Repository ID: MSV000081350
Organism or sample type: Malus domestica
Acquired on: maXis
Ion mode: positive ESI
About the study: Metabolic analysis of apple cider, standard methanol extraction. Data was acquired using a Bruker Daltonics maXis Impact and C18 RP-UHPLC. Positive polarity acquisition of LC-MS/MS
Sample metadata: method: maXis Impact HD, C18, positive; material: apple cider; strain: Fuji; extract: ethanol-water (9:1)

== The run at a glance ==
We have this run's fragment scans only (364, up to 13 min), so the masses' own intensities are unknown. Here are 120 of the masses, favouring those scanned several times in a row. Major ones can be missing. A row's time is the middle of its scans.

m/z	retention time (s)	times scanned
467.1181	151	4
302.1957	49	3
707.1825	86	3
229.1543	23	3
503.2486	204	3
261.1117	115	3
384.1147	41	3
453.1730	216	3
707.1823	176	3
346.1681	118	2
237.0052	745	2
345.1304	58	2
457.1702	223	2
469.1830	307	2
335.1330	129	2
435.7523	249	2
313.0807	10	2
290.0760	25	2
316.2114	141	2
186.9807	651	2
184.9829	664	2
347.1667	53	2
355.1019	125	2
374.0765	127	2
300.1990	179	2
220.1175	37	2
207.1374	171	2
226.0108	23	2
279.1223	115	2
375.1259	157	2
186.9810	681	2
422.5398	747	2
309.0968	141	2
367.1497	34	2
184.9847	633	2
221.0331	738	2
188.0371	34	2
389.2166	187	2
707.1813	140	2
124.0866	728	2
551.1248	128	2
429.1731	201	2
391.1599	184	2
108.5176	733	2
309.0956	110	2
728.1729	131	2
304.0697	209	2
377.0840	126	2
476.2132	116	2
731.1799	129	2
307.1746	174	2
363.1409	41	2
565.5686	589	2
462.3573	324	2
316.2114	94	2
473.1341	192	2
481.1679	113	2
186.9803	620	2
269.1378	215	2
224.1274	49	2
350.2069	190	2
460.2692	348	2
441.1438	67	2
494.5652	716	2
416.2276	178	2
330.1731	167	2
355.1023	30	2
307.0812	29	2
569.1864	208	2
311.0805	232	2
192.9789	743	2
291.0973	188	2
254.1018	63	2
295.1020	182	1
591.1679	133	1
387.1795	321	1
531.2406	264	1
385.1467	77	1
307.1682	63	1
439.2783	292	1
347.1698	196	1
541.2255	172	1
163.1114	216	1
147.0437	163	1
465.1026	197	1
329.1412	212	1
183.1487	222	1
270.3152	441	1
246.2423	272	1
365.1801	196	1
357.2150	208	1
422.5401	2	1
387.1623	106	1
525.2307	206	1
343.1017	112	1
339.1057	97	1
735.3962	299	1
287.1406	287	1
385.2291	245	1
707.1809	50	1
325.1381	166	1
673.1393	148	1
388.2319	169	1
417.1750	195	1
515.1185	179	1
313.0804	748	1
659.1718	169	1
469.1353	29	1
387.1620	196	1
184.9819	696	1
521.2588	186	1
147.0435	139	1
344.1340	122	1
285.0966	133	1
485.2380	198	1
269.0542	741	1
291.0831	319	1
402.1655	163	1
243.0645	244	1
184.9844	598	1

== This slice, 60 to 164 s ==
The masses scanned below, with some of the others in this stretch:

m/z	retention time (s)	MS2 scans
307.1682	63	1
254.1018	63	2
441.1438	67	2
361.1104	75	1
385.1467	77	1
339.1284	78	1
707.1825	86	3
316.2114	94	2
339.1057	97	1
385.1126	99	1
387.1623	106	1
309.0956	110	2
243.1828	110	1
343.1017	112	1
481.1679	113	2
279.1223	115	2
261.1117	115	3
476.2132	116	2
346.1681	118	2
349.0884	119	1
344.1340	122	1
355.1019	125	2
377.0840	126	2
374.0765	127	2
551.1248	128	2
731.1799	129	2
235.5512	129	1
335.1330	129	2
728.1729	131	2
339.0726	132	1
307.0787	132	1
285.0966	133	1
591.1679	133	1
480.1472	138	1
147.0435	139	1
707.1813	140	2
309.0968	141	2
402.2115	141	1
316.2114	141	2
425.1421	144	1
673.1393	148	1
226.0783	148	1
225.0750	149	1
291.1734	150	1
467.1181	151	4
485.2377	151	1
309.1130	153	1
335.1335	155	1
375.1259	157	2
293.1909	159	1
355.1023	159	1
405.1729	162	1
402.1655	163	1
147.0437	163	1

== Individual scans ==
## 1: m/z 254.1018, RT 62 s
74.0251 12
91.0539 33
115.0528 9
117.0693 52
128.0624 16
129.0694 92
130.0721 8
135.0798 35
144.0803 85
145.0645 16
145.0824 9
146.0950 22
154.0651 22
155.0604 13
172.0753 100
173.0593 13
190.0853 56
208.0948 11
Composition C12H16NO5+; not identified further. Possibly formed in the source. Estimated probability 1.00.
Fragment ions: 190.0853 C11H12NO2+ (CH2O2 + H2O lost); 173.0593 C11H9O2+; 172.0753 C11H10NO+; 154.0651 C11H8N+; 145.0645 C10H9O+; 144.0803 C10H10N+; 135.0798 C9H11O+; 129.0694 C10H9+; 128.0624 C10H8+•; 117.0693 C9H9+; 91.0539 C7H7+

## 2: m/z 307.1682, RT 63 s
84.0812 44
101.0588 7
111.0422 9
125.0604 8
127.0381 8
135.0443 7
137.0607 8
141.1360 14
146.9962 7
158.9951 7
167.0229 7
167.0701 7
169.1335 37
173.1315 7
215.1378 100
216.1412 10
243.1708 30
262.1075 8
Candidate ion formulas, none certain: C13H27N2O4S+ 0.55. The first would be C13H26N2O4S as [M+H]+. If C13H27N2O4S+: fragment formulas: 243.1708 C12H23N2O3+, 215.1378 C10H19N2O3+, 169.1335 C9H17N2O+, 167.0701 C9H11O3+, 135.0443 C8H7O2+, 127.0381 C6H7O3+, 101.0588 C5H9O2+, 84.0812 C5H10N+.

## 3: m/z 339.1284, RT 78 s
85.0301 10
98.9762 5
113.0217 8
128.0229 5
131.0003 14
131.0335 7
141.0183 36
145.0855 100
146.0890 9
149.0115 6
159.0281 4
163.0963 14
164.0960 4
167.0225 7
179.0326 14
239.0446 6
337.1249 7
Likely formula C13H22O10 ([M+H]+, ion C13H23O10+). Estimated probability 0.91.
Fragment ions: 179.0326 C9H7O4+; 163.0963 C7H15O4+; 159.0281 C6H7O5+; 145.0855 C7H13O3+; 141.0183 C6H5O4+; 131.0335 C5H7O4+

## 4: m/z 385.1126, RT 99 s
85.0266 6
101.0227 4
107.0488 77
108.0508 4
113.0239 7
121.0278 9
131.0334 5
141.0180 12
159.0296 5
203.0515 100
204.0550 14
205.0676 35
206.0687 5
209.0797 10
Composition C17H21O10+; not identified further. A better scan would help confirm this. Some main peaks are unassigned, so the spectrum may be mixed.

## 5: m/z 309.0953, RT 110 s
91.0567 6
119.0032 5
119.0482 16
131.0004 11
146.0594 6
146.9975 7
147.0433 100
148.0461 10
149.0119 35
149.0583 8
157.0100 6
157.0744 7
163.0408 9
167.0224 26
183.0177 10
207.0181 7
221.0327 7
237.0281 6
Best ion formula, uncertain: C15H17O7+. Estimated probability 0.78.
Fragment ions: 149.0583 C9H9O2+; 147.0433 C9H7O2+; 119.0482 C8H7O+

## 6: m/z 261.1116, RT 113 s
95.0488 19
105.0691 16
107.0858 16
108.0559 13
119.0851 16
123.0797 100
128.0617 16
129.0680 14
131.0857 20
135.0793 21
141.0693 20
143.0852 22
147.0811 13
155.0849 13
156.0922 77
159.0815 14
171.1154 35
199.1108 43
Composition C15H17O4+; not identified further. Estimated probability 1.00.
Fragment ions: 199.1108 C14H15O+ (CH2O3 lost); 156.0922 C12H12+•; 155.0849 C12H11+; 143.0852 C11H11+; 141.0693 C11H9+; 135.0793 C9H11O+; 131.0857 C10H11+; 128.0617 C10H8+•; 123.0797 C8H11O+; 119.0851 C9H11+; 108.0559 C7H8O+•; 107.0858 C8H11+; 105.0691 C8H9+; 95.0488 C6H7O+

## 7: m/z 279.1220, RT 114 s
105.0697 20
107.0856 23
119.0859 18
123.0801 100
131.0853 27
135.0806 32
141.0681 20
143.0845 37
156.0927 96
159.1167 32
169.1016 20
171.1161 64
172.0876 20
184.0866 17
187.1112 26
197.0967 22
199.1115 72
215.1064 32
Likely formula C15H18O5 ([M+H]+, ion C15H19O5+). Estimated probability 0.90.
Fragment ions: 215.1064 C14H15O2+ (CH2O2 + H2O lost); 199.1115 C14H15O+ (CH4O4 lost); 187.1112 C13H15O+ (C2H4O4 lost); 172.0876 C12H12O+•; 171.1161 C13H15+; 169.1016 C13H13+; 159.1167 C12H15+; 156.0927 C12H12+•; 143.0845 C11H11+; 135.0806 C9H11O+; 131.0853 C10H11+; 123.0801 C8H11O+; 119.0859 C9H11+; 107.0856 C8H11+; 105.0697 C8H9+

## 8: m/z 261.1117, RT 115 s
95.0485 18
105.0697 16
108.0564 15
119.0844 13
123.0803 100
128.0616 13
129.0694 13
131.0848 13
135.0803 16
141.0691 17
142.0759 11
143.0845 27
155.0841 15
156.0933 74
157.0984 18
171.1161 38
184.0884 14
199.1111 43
Elutes with scan 7, and together they fit one molecule, C15H18O5, as [M+H]+ there and [M+H-H2O]+ here. The ion is then C15H17O4+.
Fragment ions: 199.1111 C14H15O+ (CH2O3 lost); 184.0884 C13H12O+•; 171.1161 C13H15+ (C2H2O4 lost); 156.0933 C12H12+•; 143.0845 C11H11+; 141.0691 C11H9+; 135.0803 C9H11O+; 131.0848 C10H11+; 129.0694 C10H9+; 128.0616 C10H8+•; 123.0803 C8H11O+; 119.0844 C9H11+; 108.0564 C7H8O+•; 105.0697 C8H9+; 95.0485 C6H7O+

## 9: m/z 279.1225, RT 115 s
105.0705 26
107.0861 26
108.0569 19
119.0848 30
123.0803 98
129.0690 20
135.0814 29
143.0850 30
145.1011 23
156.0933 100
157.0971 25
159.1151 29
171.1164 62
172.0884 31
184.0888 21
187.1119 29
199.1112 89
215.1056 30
Likely formula C15H18O5 ([M+H]+, ion C15H19O5+). Estimated probability 0.90.
Fragment ions: 215.1056 C14H15O2+ (CH2O2 + H2O lost); 199.1112 C14H15O+ (CH4O4 lost); 187.1119 C13H15O+ (C2H4O4 lost); 172.0884 C12H12O+•; 171.1164 C13H15+; 156.0933 C12H12+•; 145.1011 C11H13+; 143.0850 C11H11+; 129.0690 C10H9+; 123.0803 C8H11O+; 119.0848 C9H11+; 108.0569 C7H8O+•; 107.0861 C8H11+; 105.0705 C8H9+

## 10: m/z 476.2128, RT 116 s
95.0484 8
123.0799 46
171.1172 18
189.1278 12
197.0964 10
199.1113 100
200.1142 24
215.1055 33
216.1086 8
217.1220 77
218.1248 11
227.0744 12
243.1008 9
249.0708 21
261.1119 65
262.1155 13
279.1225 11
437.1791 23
Likely formula C21H30O11 ([M+NH4]+, ion C21H34NO11+). Estimated probability 0.99.
Fragment ions: 279.1225 C15H19O5+; 261.1119 C15H17O4+; 243.1008 C15H15O3+; 227.0744 C7H15O8+; 217.1220 C14H17O2+; 215.1055 C14H15O2+; 199.1113 C14H15O+; 197.0964 C14H13O+; 189.1278 C13H17O+; 171.1172 C13H15+; 123.0799 C8H11O+; 95.0484 C6H7O+
Possible structures for C21H30O11 [M+NH4]+ (probability): 0.20 CC(C=CC1(O)C2(C)CC(OC3OC(CO)C(O)C(O)C3O)CC1(C)C(=O)O2)=CC(=O)O; 0.15 CC1C(OC2OC(CO)C(O)C(O)C2O)CCC2(C)C(O)c3ccoc3C(O)(C(=O)O)C12; 0.14 CC(C=CC1(O)C2(C)CC(OCC3OC(O)C(O)C(O)C3O)CC1(C)C(=O)O2)=CC(=O)O; 0.51 none of these

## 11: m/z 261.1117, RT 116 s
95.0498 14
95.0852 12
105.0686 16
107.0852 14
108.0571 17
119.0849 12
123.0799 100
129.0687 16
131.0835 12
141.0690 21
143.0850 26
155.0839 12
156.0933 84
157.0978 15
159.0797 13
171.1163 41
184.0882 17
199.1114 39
Appears at about the same time as scan 7, and together they fit one molecule, C15H18O5, as [M+H]+ there and [M+H-H2O]+ here. So this ion is probably C15H17O4+.
Fragment ions: 199.1114 C14H15O+ (CH2O3 lost); 184.0882 C13H12O+•; 171.1163 C13H15+ (C2H2O4 lost); 159.0797 C11H11O+; 156.0933 C12H12+•; 143.0850 C11H11+; 141.0690 C11H9+; 129.0687 C10H9+; 123.0799 C8H11O+; 119.0849 C9H11+; 108.0571 C7H8O+•; 107.0852 C8H11+; 105.0686 C8H9+; 95.0852 C7H11+; 95.0498 C6H7O+

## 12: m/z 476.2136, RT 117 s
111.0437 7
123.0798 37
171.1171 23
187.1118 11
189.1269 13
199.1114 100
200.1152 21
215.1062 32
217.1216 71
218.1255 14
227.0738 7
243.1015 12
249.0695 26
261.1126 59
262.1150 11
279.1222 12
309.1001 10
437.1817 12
Likely formula C21H30O11 ([M+NH4]+, ion C21H34NO11+). Estimated probability 0.98.
Fragment ions: 279.1222 C15H19O5+; 261.1126 C15H17O4+; 243.1015 C15H15O3+; 217.1216 C14H17O2+; 215.1062 C14H15O2+; 199.1114 C14H15O+; 189.1269 C13H17O+; 187.1118 C13H15O+; 171.1171 C13H15+; 123.0798 C8H11O+; 111.0437 C6H7O2+
Possible structures for C21H30O11 [M+NH4]+ (probability): 0.20 CC(C=CC1(O)C2(C)CC(OC3OC(CO)C(O)C(O)C3O)CC1(C)C(=O)O2)=CC(=O)O; 0.15 CC1C(OC2OC(CO)C(O)C(O)C2O)CCC2(C)C(O)c3ccoc3C(O)(C(=O)O)C12; 0.14 CC(C=CC1(O)C2(C)CC(OCC3OC(O)C(O)C(O)C3O)CC1(C)C(=O)O2)=CC(=O)O; 0.51 none of these

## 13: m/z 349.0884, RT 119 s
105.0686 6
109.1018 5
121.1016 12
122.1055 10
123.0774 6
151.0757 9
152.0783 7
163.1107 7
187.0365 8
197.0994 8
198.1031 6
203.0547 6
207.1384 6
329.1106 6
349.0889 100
[M+Na]+ of C15H18O8; a weak lead is Coumaroyl Hexoside, O=C(C=Cc1ccc(O)cc1)OC1OC(CO)C(O)C(O)C1O or something close to it. Another ion of the same compound would help confirm this. Estimated probability 0.53.
Fragment ions: 349.0889 C15H18NaO8+ precursor; 203.0547 C8H11O6+; 187.0365 C9H8NaO3+; 163.1107 C11H15O+; 151.0757 C9H11O2+; 123.0774 C6H12NaO+; 121.1016 C9H13+; 109.1018 C8H13+; 105.0686 C8H9+

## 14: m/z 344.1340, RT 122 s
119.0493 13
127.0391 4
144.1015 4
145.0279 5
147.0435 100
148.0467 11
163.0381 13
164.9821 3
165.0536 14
Comes out with scan 13, and together they fit one molecule, C15H18O8, as [M+Na]+ there and [M+NH4]+ here. [M+NH4]+ of C15H18O8; a weak lead is Coumaroyl Hexoside, O=C(C=Cc1ccc(O)cc1)OC1OC(CO)C(O)C(O)C1O or something close to it. Estimated probability 0.56.
Fragment ions: 165.0536 C9H9O3+; 163.0381 C9H7O3+; 147.0435 C9H7O2+; 145.0279 C9H5O2+; 119.0493 C8H7O+

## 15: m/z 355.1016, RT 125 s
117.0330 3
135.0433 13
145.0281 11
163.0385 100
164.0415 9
Putatively Chlorogenic Acid (C16H18O9, [M+H]+): O=C(C=Cc1ccc(O)c(O)c1)OC1CC(O)(C(=O)O)CC(O)C1O The spectrum does not separate it from Cryptochlorogenic acid (O=C(C=Cc1ccc(O)c(O)c1)OC1C(O)CC(O)(C(=O)O)CC1O).
Fragment ions: 163.0385 C9H7O3+; 145.0281 C9H5O2+; 135.0433 C8H7O2+; 117.0330 C8H5O+

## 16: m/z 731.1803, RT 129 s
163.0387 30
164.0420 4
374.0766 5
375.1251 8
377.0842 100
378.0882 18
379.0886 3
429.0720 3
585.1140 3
Appears at about the same time as scan 15, and together they fit one molecule, C16H18O9, as [M+H]+ there and [2M+Na]+ here. So this ion is probably C32H36NaO18+.
Fragment ions: 375.1251 C14H24NaO10+; 163.0387 C9H7O3+

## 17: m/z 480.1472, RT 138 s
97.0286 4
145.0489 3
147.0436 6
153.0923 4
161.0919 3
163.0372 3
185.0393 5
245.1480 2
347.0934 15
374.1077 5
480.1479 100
[M+Na]+ of C20H27NO11; a weak lead is amygdalin, N#CC(OC1OC(COC2OC(CO)C(O)C(O)C2O)C(O)C(O)C1O)c1ccccc1 or something close to it. Estimated probability 0.70.
Fragment ions: 480.1479 C20H27NNaO11+ precursor; 374.1077 C15H20NO10+; 347.0934 C12H20NaO10+; 147.0436 C9H7O2+; 145.0489 C6H9O4+; 97.0286 C5H5O2+
Possible structures for C20H27NO11 [M+Na]+ (probability): 0.49 amygdalin, N#CC(OC1OC(COC2OC(CO)C(O)C(O)C2O)C(O)C(O)C1O)c1ccccc1; 0.11 Eucalyptosin A, N#CC(OC1OC(CO)C(O)C(O)C1OC1OC(CO)C(O)C(O)C1O)c1ccccc1; 0.40 none of these

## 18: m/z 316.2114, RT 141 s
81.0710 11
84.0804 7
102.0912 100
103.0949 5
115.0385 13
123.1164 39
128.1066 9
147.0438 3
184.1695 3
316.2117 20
Likely formula C16H29NO5 ([M+H]+, ion C16H30NO5+). Estimated probability 0.91.
Fragment ions: 316.2117 C16H30NO5+ precursor; 128.1066 C7H14NO+; 123.1164 C9H15+; 115.0385 C5H7O3+; 102.0912 C5H12NO+; 84.0804 C5H10N+
Possible structures for C16H29NO5 [M+H]+ (probability): 0.11 COC(=O)CCC(=O)OCCN1C(C)(C)CC(O)CC1(C)C; 0.03 CC1(C)CC(OC(=O)CCCC(=O)O)CC(C)(C)N1CCO (in silico); 0.03 COC(=O)CCC(=O)OC1CC(C)(C)N(CCO)C(C)(C)C1 (in silico); 0.83 none of these

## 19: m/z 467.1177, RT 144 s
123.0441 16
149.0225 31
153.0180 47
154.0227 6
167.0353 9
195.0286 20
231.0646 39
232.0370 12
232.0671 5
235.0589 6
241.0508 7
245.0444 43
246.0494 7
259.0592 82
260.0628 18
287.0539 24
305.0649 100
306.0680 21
Taxifolin 7-glucoside, O=C1c2c(O)cc(OC3OC(CO)C(O)C(O)C3O)cc2OC(c2ccc(O)c(O)c2)C1O or a close isomer (C21H22O12, [M+H]+). Estimated probability 0.93. Class: Flavonoids.
Fragment ions: 305.0649 C15H13O7+; 287.0539 C15H11O6+; 259.0592 C14H11O5+; 245.0444 C13H9O5+; 235.0589 C12H11O5+; 232.0370 C12H8O5+•; 231.0646 C13H11O4+; 195.0286 C9H7O5+; 153.0180 C7H5O4+; 149.0225 C8H5O3+; 123.0441 C7H7O2+
Possible structures for C21H22O12 [M+H]+ (probability): 0.09 Taxifolin 7-glucoside, O=C1c2c(O)cc(OC3OC(CO)C(O)C(O)C3O)cc2OC(c2ccc(O)c(O)c2)C1O; 0.05 Taxifolin-3-glucoside, O=C1c2c(O)cc(O)cc2OC(c2ccc(O)c(O)c2)C1OC1OC(CO)C(O)C(O)C1O; 0.04 O=C1c2c(O)cc(O)cc2OC(c2ccc(O)c(OC3OC(CO)C(O)C(O)C3O)c2)C1O; 0.82 none of these

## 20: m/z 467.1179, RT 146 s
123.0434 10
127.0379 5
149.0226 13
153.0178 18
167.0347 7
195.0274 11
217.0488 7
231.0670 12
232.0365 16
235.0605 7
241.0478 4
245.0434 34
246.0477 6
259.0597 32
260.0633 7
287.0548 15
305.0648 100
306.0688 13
[M+H]+ of C21H22O12. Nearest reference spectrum Taxifolin 7-glucoside, O=C1c2c(O)cc(OC3OC(CO)C(O)C(O)C3O)cc2OC(c2ccc(O)c(O)c2)C1O; the fit is partial, so an isomer is as likely. The isomer Taxifolin-3-glucoside (O=C1c2c(O)cc(O)cc2OC(c2ccc(O)c(O)c2)C1OC1OC(CO)C(O)C(O)C1O) fits about as well.
Fragment ions: 305.0648 C15H13O7+; 287.0548 C15H11O6+; 259.0597 C14H11O5+; 241.0478 C14H9O4+; 195.0274 C9H7O5+; 153.0178 C7H5O4+; 149.0226 C8H5O3+; 123.0434 C7H7O2+

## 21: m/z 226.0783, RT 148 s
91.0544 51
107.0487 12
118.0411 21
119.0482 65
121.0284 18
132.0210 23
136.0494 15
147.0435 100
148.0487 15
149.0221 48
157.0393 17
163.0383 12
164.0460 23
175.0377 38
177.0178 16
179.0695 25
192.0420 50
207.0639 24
[M+H]+ of C11H12O5; a weak lead is Sinapic acid, COc1cc(C=CC(=O)O)cc(OC)c1O or something close to it. What was isolated is the M+1 isotope of that ion. Estimated probability 0.64.

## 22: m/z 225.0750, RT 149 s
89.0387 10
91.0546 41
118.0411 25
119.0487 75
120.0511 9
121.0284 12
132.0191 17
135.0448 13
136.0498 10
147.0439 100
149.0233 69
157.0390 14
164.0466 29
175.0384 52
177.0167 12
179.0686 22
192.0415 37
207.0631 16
C11H12O5, [M+H]+: Sinapic acid or an isomer (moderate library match). OC(=O)C=Cc1cc(OC)c(O)c(OC)c1.
Fragment ions: 192.0415 C10H8O4+•; 175.0384 C10H7O3+; 164.0466 C9H8O3+•; 149.0233 C8H5O3+ (C3H8O2 lost); 147.0439 C9H7O2+ (C2H6O3 lost); 121.0284 C7H5O2+; 119.0487 C8H7O+; 118.0411 C8H6O+•; 91.0546 C7H7+; 89.0387 C7H5+

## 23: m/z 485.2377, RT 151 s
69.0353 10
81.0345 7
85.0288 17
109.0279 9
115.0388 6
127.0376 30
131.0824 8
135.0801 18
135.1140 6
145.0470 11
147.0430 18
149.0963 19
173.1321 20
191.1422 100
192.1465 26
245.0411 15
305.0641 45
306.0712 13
Best ion formula, uncertain: C24H37O10+. Estimated probability 0.53.
Fragment ions: 191.1422 C13H19O+; 173.1321 C13H17+; 149.0963 C10H13O+; 147.0430 C9H7O2+; 135.0801 C9H11O+; 115.0388 C5H7O3+; 109.0279 C6H5O2+; 85.0288 C4H5O2+

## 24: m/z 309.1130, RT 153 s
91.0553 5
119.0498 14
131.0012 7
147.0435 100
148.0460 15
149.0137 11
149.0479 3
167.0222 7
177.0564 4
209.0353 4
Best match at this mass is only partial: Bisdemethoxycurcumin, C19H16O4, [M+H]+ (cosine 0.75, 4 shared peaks).

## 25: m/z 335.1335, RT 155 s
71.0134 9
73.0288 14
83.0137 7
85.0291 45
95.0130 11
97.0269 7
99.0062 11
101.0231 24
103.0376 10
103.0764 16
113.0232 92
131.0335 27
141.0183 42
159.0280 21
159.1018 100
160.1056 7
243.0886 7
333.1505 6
Composition C14H23O9+; not identified further. Estimated probability 1.00.
Fragment ions: 159.1018 C8H15O3+; 159.0280 C6H7O5+; 141.0183 C6H5O4+; 131.0335 C5H7O4+; 113.0232 C5H5O3+; 101.0231 C4H5O3+; 95.0130 C5H3O2+; 85.0291 C4H5O2+; 73.0288 C3H5O2+; 71.0134 C3H3O2+

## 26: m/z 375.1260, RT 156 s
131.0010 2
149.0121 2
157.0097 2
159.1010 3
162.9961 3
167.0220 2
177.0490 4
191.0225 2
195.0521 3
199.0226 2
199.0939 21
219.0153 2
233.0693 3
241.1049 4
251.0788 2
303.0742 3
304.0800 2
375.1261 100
Likely formula C14H24O10 ([M+Na]+, ion C14H24NaO10+). Estimated probability 0.95.
Fragment ions: 375.1261 C14H24NaO10+ precursor; 241.1049 C10H18NaO5+; 199.0939 C8H16NaO4+; 199.0226 C8H7O6+; 159.1010 C8H15O3+; 157.0097 C4H6NaO5+

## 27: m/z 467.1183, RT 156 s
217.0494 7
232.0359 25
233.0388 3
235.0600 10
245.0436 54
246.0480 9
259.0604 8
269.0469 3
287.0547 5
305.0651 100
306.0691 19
Likely formula C21H22O12 ([M+H]+, ion C21H23O12+). Estimated probability 0.92.
Fragment ions: 305.0651 C15H13O7+; 287.0547 C15H11O6+; 259.0604 C14H11O5+; 245.0436 C13H9O5+; 235.0600 C12H11O5+; 232.0359 C12H8O5+•; 217.0494 C12H9O4+

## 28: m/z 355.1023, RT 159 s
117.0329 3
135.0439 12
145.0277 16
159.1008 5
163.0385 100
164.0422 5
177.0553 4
Level 2: Chlorogenic Acid | C16H18O9 | [M+H]+ | C1(O)C(O)CC(O)(C(=O)O)CC1OC(=O)C=Cc1ccc(O)c(O)c1 The spectrum does not separate it from Cryptochlorogenic acid (O=C(C=Cc1ccc(O)c(O)c1)OC1C(O)CC(O)(C(=O)O)CC1O).
Fragment ions: 163.0385 C9H7O3+; 145.0277 C9H5O2+; 135.0439 C8H7O2+; 117.0329 C8H5O+

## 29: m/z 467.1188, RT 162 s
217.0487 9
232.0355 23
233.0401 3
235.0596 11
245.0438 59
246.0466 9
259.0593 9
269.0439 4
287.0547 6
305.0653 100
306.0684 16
Likely formula C21H22O12 ([M+H]+, ion C21H23O12+). Estimated probability 0.92.
Fragment ions: 305.0653 C15H13O7+; 287.0547 C15H11O6+; 259.0593 C14H11O5+; 245.0438 C13H9O5+; 235.0596 C12H11O5+; 232.0355 C12H8O5+•; 217.0487 C12H9O4+

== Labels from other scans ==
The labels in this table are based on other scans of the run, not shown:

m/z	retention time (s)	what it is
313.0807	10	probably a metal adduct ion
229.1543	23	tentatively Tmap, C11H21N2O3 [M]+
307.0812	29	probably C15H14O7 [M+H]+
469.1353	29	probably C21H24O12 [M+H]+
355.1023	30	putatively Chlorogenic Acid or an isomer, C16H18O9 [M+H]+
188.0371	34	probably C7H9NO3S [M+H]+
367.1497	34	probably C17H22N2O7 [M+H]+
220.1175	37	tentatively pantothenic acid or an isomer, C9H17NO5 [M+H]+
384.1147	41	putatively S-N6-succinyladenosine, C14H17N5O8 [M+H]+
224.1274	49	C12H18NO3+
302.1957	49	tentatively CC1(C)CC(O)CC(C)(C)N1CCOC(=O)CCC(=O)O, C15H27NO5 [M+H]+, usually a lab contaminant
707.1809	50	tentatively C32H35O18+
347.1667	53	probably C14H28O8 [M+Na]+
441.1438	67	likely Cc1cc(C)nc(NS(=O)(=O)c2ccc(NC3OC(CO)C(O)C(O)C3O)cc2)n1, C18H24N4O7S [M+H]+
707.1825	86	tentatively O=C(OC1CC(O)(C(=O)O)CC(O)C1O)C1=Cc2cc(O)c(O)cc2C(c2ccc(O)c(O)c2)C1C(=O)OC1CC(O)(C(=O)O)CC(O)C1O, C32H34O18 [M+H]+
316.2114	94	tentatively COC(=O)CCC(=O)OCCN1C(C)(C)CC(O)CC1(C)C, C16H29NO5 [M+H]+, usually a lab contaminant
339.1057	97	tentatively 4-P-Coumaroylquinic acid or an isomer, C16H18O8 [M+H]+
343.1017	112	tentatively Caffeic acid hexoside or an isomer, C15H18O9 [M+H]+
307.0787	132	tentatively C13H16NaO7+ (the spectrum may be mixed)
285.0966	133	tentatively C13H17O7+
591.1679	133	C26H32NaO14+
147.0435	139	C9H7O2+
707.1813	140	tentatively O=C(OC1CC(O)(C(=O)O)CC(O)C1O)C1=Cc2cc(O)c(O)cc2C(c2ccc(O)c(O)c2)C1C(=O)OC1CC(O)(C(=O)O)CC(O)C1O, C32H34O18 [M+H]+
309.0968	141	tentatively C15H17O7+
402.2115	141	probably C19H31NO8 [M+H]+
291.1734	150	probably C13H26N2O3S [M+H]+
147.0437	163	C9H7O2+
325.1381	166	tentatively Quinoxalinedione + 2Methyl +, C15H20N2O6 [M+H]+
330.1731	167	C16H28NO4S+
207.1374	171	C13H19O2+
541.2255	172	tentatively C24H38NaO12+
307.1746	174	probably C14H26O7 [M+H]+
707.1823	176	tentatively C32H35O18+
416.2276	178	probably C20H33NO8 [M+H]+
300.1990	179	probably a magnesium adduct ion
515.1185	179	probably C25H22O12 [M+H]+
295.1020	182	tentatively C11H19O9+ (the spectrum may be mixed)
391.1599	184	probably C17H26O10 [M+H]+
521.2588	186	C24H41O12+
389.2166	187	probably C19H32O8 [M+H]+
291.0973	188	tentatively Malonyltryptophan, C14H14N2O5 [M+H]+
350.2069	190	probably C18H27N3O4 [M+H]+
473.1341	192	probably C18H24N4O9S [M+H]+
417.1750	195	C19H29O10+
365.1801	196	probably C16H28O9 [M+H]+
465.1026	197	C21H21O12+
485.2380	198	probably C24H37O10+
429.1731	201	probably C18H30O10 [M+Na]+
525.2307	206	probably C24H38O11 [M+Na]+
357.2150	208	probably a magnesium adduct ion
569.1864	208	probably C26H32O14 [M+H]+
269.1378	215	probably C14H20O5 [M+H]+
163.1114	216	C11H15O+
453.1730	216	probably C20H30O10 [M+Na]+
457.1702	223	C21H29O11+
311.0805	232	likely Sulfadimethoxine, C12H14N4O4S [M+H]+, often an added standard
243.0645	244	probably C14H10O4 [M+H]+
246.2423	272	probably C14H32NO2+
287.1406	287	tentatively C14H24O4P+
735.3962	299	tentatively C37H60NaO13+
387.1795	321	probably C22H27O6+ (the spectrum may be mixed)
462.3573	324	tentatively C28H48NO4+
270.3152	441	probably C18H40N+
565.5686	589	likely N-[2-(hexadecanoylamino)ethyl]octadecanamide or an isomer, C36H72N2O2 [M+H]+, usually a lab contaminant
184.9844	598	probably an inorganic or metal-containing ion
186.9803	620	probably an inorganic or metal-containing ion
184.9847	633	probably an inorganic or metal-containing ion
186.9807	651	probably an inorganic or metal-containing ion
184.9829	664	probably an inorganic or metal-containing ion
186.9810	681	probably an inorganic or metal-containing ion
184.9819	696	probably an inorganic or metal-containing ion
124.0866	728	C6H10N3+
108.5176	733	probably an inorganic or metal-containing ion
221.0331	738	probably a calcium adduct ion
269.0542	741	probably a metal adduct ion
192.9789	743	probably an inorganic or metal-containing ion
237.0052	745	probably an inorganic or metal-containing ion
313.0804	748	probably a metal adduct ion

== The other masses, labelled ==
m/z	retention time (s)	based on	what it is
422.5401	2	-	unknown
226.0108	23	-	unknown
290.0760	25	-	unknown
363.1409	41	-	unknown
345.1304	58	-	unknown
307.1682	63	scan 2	unknown
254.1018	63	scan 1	C12H16NO5+
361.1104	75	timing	probably [M+Na]+ of the molecule that gives 339.1284 (C13H22O10)
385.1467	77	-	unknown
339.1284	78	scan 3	probably C13H22O10 [M+H]+
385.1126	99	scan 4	probably C17H21O10+ (the spectrum may be mixed)
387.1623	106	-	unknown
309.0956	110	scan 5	tentatively C15H17O7+
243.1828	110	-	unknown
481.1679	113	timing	probably [M+Na]+ of the molecule that gives 476.2132 (C21H30O11)
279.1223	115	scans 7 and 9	probably C15H18O5 [M+H]+
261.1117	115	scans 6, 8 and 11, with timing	probably [M+H-H2O]+ of the molecule that gives 279.1223 (C15H18O5)
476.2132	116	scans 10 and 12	probably C21H30O11 [M+NH4]+
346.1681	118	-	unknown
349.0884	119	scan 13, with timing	probably [M+Na]+ of the molecule that gives 344.1340 (tentatively Coumaroyl Hexoside or an isomer)
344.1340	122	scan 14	tentatively Coumaroyl Hexoside or an isomer, C15H18O8 [M+NH4]+
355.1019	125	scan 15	putatively Chlorogenic Acid or an isomer, C16H18O9 [M+H]+
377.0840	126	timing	probably [M+Na]+ of the molecule that gives 355.1019 (putatively Chlorogenic Acid or an isomer)
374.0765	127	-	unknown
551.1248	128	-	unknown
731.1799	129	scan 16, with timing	probably [2M+Na]+ of the molecule that gives 355.1019 (putatively Chlorogenic Acid or an isomer)
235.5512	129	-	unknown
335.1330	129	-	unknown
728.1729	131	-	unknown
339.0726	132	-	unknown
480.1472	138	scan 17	tentatively amygdalin or an isomer, C20H27NO11 [M+Na]+
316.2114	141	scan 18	probably C16H29NO5 [M+H]+
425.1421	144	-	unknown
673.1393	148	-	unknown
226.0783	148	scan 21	perhaps an isotope peak of C11H13O5+
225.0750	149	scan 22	tentatively Sinapic acid or an isomer, C11H12O5 [M+H]+
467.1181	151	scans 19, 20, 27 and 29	Taxifolin 7-glucoside or an isomer, C21H22O12 [M+H]+
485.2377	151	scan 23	tentatively C24H37O10+
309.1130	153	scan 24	unknown
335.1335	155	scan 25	C14H23O9+
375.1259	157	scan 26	probably C14H24O10 [M+Na]+
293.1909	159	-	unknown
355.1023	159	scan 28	putatively Chlorogenic Acid or an isomer, C16H18O9 [M+H]+
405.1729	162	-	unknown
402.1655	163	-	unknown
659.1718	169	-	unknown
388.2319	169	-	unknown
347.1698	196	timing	probably [M+H-H2O]+ of the molecule that gives 365.1801 (C16H28O9)
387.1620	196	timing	probably [M+Na]+ of the molecule that gives 365.1801 (C16H28O9)
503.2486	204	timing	probably [M+H]+ of the molecule that gives 525.2307 (C24H38O11)
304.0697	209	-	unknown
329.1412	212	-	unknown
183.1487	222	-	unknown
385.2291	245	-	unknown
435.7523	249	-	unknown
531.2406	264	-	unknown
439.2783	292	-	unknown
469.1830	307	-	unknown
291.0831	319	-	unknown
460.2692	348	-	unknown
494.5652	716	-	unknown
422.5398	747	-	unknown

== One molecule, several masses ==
- At 78 s, 2 masses probably come from one molecule, C13H22O10: 339.1284 [M+H]+ and 361.1104 [M+Na]+.
- At 115 s, 2 masses probably come from one molecule, C15H18O5: 279.1223 [M+H]+ and 261.1117 [M+H-H2O]+.
- At 116 s, 2 masses probably come from one molecule, C21H30O11: 476.2132 [M+NH4]+ and 481.1679 [M+Na]+.
- At 122 s, 2 masses probably come from one molecule, tentatively Coumaroyl Hexoside or an isomer (C15H18O8): 344.1340 [M+NH4]+ and 349.0884 [M+Na]+.
- At 125 s, 3 masses probably come from one molecule, putatively Chlorogenic Acid or an isomer (C16H18O9): 355.1019 [M+H]+, 377.0840 [M+Na]+ and 731.1799 [2M+Na]+.
- At 196 s, 3 masses probably come from one molecule, C16H28O9: 365.1801 [M+H]+, 387.1620 [M+Na]+ and 347.1698 [M+H-H2O]+.
- At 206 s, 2 masses probably come from one molecule, C24H38O11: 525.2307 [M+Na]+ and 503.2486 [M+H]+.